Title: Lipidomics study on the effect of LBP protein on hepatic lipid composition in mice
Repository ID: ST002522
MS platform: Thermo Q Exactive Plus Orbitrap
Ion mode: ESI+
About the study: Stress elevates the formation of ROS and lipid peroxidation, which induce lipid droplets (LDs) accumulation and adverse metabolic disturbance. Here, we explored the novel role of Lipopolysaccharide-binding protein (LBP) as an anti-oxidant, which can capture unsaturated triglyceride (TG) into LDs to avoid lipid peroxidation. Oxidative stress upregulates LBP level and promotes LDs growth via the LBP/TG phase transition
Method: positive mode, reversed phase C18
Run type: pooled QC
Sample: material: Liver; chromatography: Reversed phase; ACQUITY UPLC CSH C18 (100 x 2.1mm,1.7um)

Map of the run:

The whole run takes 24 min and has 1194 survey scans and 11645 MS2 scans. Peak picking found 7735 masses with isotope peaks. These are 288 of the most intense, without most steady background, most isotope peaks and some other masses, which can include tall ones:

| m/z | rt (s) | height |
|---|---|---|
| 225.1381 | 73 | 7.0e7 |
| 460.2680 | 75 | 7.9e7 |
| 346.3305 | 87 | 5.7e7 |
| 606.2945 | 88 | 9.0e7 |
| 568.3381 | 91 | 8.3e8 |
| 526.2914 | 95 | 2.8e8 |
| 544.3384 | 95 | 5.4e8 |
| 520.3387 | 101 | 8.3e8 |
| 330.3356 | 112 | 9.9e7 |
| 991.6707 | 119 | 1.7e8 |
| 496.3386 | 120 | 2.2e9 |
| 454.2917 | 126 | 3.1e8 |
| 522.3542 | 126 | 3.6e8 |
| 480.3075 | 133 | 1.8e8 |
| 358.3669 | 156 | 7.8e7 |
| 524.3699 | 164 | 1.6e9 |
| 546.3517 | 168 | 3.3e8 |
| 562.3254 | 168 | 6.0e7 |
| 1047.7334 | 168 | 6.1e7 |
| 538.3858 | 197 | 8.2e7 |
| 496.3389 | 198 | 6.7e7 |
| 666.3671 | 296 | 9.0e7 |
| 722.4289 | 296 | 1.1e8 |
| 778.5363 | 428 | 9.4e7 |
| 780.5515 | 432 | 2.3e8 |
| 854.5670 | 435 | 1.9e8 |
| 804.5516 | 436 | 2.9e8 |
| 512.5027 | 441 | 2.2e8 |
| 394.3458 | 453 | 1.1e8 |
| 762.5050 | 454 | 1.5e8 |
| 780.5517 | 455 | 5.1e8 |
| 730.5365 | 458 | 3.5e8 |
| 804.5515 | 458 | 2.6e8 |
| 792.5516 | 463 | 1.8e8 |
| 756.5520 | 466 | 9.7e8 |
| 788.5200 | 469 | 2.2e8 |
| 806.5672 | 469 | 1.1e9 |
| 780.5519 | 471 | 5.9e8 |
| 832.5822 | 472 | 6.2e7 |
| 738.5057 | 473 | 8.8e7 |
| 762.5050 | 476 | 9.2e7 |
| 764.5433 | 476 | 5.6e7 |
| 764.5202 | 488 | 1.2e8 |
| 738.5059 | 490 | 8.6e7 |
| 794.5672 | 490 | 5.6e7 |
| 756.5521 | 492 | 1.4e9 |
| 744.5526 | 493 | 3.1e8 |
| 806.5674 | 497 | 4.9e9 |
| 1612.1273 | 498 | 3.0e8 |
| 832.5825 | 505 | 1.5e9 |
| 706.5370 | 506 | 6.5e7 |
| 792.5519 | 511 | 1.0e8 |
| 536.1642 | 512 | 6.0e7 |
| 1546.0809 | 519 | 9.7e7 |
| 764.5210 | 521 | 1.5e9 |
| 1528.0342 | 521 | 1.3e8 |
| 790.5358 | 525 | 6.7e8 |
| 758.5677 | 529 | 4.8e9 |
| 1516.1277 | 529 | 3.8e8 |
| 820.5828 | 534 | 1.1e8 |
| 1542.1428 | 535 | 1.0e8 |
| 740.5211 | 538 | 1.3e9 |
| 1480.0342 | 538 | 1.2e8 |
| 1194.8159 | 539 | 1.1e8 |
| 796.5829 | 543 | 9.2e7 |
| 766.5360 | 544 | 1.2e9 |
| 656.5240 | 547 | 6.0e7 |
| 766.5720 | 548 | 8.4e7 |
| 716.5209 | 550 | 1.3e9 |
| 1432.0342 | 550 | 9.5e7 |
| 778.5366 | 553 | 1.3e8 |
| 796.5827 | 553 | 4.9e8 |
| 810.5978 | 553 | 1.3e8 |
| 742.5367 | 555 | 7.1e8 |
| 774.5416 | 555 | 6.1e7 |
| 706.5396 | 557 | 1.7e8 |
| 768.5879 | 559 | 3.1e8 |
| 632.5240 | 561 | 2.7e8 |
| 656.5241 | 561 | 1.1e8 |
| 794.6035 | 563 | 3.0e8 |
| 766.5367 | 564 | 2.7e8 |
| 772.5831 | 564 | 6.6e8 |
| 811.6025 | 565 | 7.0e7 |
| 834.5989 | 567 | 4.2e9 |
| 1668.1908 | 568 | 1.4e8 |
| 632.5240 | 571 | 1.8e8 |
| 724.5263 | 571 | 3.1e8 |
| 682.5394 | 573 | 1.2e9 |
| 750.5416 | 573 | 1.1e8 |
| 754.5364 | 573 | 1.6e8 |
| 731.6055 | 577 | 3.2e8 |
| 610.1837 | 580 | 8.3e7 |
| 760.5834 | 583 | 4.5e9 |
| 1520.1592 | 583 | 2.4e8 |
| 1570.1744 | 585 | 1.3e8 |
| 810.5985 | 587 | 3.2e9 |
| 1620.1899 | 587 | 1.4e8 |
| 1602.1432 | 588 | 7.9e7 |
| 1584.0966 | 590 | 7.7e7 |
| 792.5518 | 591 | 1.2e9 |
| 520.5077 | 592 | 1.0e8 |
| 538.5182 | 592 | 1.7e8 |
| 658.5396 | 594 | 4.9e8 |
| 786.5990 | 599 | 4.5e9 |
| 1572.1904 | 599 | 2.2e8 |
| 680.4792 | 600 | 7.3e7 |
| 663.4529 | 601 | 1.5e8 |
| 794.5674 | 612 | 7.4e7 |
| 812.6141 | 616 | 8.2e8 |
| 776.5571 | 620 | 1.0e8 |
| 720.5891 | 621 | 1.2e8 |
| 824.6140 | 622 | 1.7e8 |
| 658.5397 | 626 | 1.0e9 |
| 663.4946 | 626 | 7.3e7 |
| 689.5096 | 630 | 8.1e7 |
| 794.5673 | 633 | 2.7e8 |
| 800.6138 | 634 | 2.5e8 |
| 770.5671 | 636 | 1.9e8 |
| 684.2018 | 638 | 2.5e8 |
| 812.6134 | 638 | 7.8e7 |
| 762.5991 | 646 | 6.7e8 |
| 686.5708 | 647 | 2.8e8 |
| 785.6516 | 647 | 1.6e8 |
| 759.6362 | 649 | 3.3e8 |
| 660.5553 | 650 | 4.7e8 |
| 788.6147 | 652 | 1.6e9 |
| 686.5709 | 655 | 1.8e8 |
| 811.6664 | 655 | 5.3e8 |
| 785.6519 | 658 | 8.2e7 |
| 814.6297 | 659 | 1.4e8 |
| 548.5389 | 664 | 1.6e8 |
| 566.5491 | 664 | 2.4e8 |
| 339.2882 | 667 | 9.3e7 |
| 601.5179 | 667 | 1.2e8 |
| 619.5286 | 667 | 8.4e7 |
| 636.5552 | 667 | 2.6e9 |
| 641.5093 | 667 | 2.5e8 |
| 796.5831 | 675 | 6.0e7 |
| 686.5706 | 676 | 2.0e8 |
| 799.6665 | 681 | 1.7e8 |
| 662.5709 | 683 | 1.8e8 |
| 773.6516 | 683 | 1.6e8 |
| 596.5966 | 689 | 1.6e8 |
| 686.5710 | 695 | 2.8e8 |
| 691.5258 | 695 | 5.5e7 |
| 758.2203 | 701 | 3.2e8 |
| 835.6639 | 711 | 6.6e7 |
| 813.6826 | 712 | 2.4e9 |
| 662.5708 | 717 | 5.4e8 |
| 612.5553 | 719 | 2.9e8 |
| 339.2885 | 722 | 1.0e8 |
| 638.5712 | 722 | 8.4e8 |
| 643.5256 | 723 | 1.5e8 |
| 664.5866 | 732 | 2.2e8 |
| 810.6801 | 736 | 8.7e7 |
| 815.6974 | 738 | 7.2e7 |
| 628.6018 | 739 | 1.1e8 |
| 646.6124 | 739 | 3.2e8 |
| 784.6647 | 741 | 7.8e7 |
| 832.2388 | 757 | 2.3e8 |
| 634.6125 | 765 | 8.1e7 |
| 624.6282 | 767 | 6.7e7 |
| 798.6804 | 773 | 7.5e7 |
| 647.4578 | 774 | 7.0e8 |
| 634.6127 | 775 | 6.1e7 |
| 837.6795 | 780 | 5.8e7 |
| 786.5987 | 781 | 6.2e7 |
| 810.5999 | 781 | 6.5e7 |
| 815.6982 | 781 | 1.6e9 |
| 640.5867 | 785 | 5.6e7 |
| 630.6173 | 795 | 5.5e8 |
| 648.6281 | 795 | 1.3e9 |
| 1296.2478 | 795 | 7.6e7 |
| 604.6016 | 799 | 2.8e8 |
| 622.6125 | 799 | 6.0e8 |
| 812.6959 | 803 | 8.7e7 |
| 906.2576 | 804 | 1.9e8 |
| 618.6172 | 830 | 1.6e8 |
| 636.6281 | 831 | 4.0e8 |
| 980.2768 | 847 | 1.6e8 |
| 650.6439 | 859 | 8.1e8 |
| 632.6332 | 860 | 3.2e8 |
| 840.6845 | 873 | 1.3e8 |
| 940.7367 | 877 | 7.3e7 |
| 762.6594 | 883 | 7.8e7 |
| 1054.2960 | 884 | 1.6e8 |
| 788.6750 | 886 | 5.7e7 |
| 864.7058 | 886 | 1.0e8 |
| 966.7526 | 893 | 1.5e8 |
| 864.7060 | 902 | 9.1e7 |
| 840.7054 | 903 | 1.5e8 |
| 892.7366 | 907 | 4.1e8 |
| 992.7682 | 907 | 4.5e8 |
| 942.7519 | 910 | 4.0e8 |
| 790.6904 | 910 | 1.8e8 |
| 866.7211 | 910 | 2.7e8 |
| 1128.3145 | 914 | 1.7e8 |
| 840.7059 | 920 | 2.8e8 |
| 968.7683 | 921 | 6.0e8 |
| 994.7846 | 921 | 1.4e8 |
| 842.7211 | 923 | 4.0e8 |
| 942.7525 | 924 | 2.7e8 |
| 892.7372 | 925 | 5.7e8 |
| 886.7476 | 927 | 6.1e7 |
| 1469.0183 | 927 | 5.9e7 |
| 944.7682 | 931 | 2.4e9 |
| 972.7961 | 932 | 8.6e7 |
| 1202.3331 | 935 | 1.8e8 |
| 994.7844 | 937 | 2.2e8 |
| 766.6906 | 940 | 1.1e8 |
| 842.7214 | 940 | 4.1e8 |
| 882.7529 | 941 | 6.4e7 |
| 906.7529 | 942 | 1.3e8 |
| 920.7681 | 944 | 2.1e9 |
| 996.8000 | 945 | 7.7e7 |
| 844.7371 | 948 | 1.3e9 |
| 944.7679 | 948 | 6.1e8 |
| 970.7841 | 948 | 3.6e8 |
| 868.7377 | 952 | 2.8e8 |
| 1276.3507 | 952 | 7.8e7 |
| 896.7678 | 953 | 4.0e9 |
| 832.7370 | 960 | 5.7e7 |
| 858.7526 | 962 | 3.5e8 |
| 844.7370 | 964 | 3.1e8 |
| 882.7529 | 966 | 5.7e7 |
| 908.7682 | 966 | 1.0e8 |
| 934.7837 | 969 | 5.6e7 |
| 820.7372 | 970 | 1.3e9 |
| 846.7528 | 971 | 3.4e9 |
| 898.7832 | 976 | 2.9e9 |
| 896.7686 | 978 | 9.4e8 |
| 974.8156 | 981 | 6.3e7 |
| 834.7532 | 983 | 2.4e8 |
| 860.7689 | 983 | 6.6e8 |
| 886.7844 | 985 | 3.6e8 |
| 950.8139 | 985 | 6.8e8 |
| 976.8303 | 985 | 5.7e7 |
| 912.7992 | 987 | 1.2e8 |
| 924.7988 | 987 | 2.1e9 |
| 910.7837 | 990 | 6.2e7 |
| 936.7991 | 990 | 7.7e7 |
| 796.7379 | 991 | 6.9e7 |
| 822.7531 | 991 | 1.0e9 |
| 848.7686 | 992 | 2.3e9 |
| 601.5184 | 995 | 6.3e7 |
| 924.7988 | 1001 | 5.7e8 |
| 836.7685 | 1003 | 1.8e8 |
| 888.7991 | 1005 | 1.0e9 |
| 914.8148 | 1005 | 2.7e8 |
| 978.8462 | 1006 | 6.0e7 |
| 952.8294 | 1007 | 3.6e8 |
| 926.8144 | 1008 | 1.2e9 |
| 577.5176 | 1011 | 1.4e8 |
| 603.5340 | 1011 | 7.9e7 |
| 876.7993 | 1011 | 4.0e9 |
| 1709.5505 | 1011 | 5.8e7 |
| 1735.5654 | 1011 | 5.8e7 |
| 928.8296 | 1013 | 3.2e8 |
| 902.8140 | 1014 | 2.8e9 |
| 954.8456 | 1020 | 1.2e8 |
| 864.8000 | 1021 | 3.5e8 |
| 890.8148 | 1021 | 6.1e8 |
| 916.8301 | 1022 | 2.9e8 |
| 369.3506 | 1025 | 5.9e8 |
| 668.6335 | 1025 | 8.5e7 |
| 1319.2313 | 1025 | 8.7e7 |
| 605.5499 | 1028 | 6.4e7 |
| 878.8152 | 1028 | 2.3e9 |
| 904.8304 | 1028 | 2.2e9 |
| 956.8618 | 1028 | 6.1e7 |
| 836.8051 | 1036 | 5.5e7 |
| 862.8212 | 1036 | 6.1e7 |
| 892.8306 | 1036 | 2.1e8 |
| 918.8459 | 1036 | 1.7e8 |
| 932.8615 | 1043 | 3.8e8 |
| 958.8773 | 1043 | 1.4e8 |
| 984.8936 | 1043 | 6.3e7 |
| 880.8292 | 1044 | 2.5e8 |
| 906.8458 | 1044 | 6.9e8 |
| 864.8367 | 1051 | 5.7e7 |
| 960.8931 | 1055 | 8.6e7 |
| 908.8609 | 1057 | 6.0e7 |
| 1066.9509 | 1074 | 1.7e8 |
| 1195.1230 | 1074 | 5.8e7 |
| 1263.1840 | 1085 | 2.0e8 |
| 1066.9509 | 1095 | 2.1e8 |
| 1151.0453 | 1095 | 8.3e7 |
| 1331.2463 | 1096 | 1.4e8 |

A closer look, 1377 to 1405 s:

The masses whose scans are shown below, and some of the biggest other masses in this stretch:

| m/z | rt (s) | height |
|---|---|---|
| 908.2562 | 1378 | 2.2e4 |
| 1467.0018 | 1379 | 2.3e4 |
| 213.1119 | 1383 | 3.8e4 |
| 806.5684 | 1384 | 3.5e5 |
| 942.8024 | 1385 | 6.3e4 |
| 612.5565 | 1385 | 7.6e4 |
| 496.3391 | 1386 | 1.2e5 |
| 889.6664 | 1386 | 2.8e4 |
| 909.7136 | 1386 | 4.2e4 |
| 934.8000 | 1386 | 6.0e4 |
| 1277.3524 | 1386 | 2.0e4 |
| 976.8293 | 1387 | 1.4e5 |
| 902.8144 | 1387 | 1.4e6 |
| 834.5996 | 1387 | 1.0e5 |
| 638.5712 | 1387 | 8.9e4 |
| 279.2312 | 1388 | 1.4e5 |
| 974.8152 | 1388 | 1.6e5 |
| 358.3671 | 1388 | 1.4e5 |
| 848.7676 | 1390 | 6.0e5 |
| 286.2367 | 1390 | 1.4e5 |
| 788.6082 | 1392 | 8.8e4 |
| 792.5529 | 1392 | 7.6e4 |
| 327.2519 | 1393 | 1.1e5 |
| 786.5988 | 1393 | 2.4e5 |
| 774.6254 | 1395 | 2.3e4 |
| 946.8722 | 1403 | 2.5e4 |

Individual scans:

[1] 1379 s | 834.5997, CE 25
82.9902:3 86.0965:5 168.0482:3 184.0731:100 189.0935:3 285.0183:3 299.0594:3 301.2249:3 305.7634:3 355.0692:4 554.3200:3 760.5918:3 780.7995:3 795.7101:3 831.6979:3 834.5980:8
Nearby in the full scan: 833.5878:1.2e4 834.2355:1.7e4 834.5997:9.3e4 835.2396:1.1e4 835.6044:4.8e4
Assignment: [M+H]+ of PC 40:6, C48H84NO8P (rule-based lipid annotation). Sum composition; the individual chains are not resolved.
Peak assignments:
- m/z 834.5980 precursor
- m/z 184.0731 C5H15NO4P+
- m/z 86.0965 C5H12N+

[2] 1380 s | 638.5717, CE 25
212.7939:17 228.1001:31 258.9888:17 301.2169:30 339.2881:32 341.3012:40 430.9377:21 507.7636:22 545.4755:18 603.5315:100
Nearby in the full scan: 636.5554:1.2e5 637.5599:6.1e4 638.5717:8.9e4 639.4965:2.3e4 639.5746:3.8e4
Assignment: Level 3: DG 18:1_18:1 | C39H72O5 | [M+NH4]+.
Peak assignments:
- m/z 301.2169 C20H29O2+
- m/z 228.1001 C11H16O5+•

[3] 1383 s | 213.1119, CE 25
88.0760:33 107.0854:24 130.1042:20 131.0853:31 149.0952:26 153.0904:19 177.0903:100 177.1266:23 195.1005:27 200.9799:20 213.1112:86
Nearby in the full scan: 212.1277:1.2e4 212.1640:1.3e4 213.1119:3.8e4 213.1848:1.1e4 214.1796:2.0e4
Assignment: Best ion formula, uncertain: C11H17O4+.

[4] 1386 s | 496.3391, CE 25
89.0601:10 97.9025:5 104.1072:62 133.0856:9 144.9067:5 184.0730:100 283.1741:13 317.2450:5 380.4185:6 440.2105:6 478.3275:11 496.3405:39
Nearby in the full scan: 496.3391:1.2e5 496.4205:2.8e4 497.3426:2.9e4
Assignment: LPC 16:0, C24H50NO7P, [M+H]+; lysophosphatidylcholine by its class-specific fragments. The spectrum gives chain length, not branching or attachment site.
Peak assignments:
- m/z 496.3405 precursor
- m/z 184.0730 C5H15NO4P+
- m/z 104.1072 C5H14NO+

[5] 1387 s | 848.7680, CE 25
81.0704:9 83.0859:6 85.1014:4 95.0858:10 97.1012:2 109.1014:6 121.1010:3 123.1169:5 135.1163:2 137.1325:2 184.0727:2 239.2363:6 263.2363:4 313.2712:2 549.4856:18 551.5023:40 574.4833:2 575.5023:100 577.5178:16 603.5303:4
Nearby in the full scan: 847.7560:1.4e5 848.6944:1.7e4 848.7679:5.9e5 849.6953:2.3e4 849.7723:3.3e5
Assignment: Lipid: TG 50:2 (C53H98O6, [M+NH4]+). Sum composition; the individual chains are not resolved.
Peak assignments:
- m/z 577.5178 C37H69O4+
- m/z 575.5023 C37H67O4+
- m/z 551.5023 C35H67O4+
- m/z 239.2363 C16H31O+
- m/z 123.1169 C9H15+
- m/z 109.1014 C8H13+
- m/z 95.0858 C7H11+
- m/z 83.0859 C6H11+
- m/z 81.0704 C6H9+

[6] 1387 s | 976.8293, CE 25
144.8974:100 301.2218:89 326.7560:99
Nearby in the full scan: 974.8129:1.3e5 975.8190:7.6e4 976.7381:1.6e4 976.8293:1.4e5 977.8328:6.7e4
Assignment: Best ion formula, uncertain: C63H110NO6+. This scan alone may not settle the call.

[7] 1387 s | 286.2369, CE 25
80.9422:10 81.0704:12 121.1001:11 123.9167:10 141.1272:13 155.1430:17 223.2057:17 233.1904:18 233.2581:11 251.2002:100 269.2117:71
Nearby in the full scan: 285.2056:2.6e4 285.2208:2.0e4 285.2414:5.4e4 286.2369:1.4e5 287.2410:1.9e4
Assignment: C16H32NO3+; most likely C16H28O3 as [M+NH4]+. No structure assigned. Confidence 0.84.
Peak assignments:
- m/z 269.2117 C16H29O3+ (loss of NH3)
- m/z 251.2002 C16H27O2+ (loss of H2O + NH3)
- m/z 233.1904 C16H25O+ (loss of 2 H2O + NH3)
- m/z 223.2057 C15H27O+ (loss of CH5NO2)
- m/z 155.1430 C10H19O+ (loss of C6H13NO2)
- m/z 141.1272 C9H17O+ (loss of C7H15NO2)
- m/z 81.0704 C6H9+

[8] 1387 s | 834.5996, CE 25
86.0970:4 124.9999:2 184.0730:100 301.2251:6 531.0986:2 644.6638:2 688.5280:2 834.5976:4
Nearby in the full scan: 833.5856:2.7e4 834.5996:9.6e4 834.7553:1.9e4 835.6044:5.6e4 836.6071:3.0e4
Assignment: Fragments are those of a phosphatidylcholine. Mass fits PC 40:6, C48H84NO8P, as [M+H]+. Only the total of carbons and double bonds is known.
Peak assignments:
- m/z 834.5976 precursor
- m/z 184.0730 C5H15NO4P+
- m/z 86.0970 C5H12N+

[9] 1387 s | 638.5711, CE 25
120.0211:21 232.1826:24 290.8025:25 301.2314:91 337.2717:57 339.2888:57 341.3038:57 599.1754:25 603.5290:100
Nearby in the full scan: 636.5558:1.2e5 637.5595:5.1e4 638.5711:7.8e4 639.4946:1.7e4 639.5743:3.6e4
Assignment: Best ion formula, uncertain: C39H76NO5+. This scan alone may not settle the call.

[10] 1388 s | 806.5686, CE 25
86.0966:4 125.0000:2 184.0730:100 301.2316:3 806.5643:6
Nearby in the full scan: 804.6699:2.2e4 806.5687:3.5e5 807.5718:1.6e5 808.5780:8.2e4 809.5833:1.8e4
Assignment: Lipid PC 38:6 (C46H80NO8P, [M+H]+); chains and positions are not fixed. Confidence 0.96.
Peak assignments:
- m/z 806.5643 precursor
- m/z 184.0730 C5H15NO4P+

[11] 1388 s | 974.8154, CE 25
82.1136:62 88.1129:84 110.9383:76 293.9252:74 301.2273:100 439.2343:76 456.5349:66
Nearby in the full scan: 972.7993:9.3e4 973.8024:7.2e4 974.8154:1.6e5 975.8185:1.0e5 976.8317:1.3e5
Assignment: Best ion formula, uncertain: C63H108NO6+.

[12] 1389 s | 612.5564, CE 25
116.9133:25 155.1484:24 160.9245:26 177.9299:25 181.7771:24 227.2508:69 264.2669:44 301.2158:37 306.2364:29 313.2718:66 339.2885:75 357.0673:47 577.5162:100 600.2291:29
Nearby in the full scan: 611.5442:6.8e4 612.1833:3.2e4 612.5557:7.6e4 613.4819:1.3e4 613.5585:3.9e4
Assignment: Best ion formula, uncertain: C37H74NO5+.

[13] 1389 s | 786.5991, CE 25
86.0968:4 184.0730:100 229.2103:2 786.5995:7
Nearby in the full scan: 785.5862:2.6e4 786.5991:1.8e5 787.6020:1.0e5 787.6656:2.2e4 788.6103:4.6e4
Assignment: phosphatidylcholine; PC 36:2; C44H84NO8P; [M+H]+.
Peak assignments:
- m/z 786.5995 precursor
- m/z 184.0730 C5H15NO4P+

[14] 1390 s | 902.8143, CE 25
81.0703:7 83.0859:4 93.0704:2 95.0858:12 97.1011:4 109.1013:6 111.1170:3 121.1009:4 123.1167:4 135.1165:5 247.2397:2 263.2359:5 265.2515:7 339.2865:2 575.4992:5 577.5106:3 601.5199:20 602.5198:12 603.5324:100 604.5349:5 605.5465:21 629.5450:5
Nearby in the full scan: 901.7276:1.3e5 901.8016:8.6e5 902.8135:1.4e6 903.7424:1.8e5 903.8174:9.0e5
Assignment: Lipid: TG 54:3 (C57H104O6, [M+NH4]+).
Peak assignments:
- m/z 601.5199 C39H69O4+
- m/z 135.1165 C10H15+
- m/z 123.1167 C9H15+
- m/z 109.1013 C8H13+
- m/z 97.1011 C7H13+
- m/z 95.0858 C7H11+
- m/z 83.0859 C6H11+
- m/z 81.0703 C6H9+

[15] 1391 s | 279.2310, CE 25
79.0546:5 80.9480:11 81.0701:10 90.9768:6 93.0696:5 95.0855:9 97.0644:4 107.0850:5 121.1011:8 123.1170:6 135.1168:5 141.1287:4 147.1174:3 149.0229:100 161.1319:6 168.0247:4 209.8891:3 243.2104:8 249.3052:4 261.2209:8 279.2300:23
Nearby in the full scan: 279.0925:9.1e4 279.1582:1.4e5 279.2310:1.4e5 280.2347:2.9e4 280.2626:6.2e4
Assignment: Composition C18H31O2+; not identified further. The spectrum may be mixed.

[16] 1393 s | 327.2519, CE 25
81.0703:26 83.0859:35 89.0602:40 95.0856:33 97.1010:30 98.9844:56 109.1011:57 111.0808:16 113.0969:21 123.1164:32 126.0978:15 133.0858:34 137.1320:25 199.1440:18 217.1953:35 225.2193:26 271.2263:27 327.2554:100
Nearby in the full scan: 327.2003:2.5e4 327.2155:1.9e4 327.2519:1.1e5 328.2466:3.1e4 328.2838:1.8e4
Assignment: Best ion formula, uncertain: C19H35O4+. Confidence 0.81.
Peak assignments:
- m/z 327.2554 precursor
- m/z 271.2263 C16H31O3+ (loss of C3H4O)
- m/z 217.1953 C16H25+
- m/z 137.1320 C10H17+ (loss of C9H18O4)
- m/z 123.1164 C9H15+
- m/z 113.0969 C7H13O+
- m/z 111.0808 C7H11O+
- m/z 109.1011 C8H13+
- m/z 97.1010 C7H13+
- m/z 95.0856 C7H11+
- m/z 83.0859 C6H11+
- m/z 81.0703 C6H9+

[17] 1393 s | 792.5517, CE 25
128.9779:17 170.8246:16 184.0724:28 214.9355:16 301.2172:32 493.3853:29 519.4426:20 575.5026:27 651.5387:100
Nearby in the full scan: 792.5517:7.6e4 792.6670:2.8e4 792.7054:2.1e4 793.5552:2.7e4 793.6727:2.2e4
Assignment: Best ion formula, uncertain: C45H79NO8P+. Confidence 0.81.
Peak assignments:
- m/z 651.5387 C43H71O4+ (loss of C2H8NO4P)
- m/z 575.5026 C37H67O4+
- m/z 519.4426 C33H59O4+
- m/z 301.2172 C20H29O2+

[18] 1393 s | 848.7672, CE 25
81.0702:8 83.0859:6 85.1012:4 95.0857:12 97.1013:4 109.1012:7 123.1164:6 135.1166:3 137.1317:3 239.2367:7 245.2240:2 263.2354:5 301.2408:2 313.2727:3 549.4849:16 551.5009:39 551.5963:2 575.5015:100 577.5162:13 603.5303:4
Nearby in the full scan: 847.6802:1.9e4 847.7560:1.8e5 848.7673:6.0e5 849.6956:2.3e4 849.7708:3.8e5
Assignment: Level 3: TG 50:2 | C53H98O6 | [M+NH4]+. Sum composition; the individual chains are not resolved.
Peak assignments:
- m/z 239.2367 C16H31O+
- m/z 123.1164 C9H15+
- m/z 109.1012 C8H13+
- m/z 95.0857 C7H11+
- m/z 85.1012 C6H13+
- m/z 83.0859 C6H11+
- m/z 81.0702 C6H9+

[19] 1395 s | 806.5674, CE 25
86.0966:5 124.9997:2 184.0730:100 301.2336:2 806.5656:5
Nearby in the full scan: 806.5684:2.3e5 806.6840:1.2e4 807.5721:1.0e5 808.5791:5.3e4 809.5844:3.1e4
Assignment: Lipid PC 38:6 (C46H80NO8P, [M+H]+); chains and positions are not fixed. Confidence 0.96.
Peak assignments:
- m/z 806.5656 precursor
- m/z 184.0730 C5H15NO4P+
- m/z 86.0966 C5H12N+

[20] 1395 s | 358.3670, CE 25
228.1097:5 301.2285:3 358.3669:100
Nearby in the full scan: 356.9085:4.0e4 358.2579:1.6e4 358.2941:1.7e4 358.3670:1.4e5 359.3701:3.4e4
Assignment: Best ion formula, uncertain: C22H48NO2+. This scan alone may not settle the call.

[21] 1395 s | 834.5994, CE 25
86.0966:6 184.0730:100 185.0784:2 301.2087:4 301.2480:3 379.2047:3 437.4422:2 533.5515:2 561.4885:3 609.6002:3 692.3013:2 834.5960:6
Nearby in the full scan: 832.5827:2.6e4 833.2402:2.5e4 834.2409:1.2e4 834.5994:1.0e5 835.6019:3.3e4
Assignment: Level 3: PC 40:6 | C48H84NO8P | [M+H]+. Sum composition; the individual chains are not resolved.
Peak assignments:
- m/z 834.5960 precursor
- m/z 184.0730 C5H15NO4P+
- m/z 86.0966 C5H12N+

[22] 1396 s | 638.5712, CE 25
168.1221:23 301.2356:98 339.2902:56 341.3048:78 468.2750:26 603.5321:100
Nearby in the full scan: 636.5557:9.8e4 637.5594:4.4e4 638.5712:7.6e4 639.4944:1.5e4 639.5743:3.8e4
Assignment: Level 3: DG 36:2 | C39H72O5 | [M+NH4]+. Only the total of carbons and double bonds is known.
Peak assignments:
- m/z 341.3048 C21H41O3+
- m/z 339.2902 C21H39O3+

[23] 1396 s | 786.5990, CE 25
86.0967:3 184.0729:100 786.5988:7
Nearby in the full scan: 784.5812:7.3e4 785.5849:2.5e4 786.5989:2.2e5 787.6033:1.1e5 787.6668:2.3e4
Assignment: phosphatidylcholine; PC 36:2; C44H84NO8P; [M+H]+.
Peak assignments:
- m/z 786.5988 precursor
- m/z 184.0729 C5H15NO4P+

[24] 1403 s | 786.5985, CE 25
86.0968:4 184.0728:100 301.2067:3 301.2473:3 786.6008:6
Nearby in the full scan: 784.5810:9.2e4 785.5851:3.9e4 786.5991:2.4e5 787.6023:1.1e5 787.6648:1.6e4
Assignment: [M+H]+ of PC 36:2, C44H84NO8P (rule-based lipid annotation).
Peak assignments:
- m/z 786.6008 precursor
- m/z 184.0728 C5H15NO4P+
- m/z 86.0968 C5H12N+

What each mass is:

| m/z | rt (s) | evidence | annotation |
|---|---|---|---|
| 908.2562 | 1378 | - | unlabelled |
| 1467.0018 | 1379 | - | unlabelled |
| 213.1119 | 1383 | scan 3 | tentatively C11H17O4+ |
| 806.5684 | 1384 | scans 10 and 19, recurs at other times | PC 38:6, C46H80NO8P [M+H]+ (perhaps background, or a peak's tail) |
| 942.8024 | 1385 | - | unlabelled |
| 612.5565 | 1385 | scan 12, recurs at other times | tentatively C37H74NO5+ (perhaps background, or a peak's tail) |
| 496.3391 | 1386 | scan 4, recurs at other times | LPC 16:0, C24H50NO7P [M+H]+ (perhaps background, or a peak's tail) |
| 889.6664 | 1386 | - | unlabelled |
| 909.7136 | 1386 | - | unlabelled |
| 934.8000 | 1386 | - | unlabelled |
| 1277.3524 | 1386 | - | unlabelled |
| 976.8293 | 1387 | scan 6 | tentatively C63H110NO6+ |
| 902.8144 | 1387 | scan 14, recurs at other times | TG 54:3, C57H104O6 [M+NH4]+ (perhaps background, or a peak's tail) |
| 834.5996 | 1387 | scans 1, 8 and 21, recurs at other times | PC 40:6, C48H84NO8P [M+H]+ (perhaps background, or a peak's tail) |
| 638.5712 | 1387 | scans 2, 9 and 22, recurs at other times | DG 18:1_18:1, C39H72O5 [M+NH4]+ (perhaps background, or a peak's tail) |
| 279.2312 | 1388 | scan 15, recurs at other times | probably C18H31O2+ (the spectrum may be mixed) (perhaps background, or a peak's tail) |
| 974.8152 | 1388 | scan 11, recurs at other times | tentatively C63H108NO6+ (perhaps background, or a peak's tail) |
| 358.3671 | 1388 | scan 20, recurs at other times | tentatively C22H48NO2+ (perhaps background, or a peak's tail) |
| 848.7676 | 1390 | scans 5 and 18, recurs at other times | TG 50:2, C53H98O6 [M+NH4]+ (perhaps background, or a peak's tail) |
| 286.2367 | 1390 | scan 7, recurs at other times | probably C16H28O3 [M+NH4]+ (perhaps background, or a peak's tail) |
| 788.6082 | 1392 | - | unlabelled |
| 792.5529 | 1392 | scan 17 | tentatively C45H79NO8P+ |
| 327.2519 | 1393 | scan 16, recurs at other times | tentatively C19H35O4+ (perhaps background, or a peak's tail) |
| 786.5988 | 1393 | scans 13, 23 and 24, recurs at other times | PC 36:2, C44H84NO8P [M+H]+ (perhaps background, or a peak's tail) |
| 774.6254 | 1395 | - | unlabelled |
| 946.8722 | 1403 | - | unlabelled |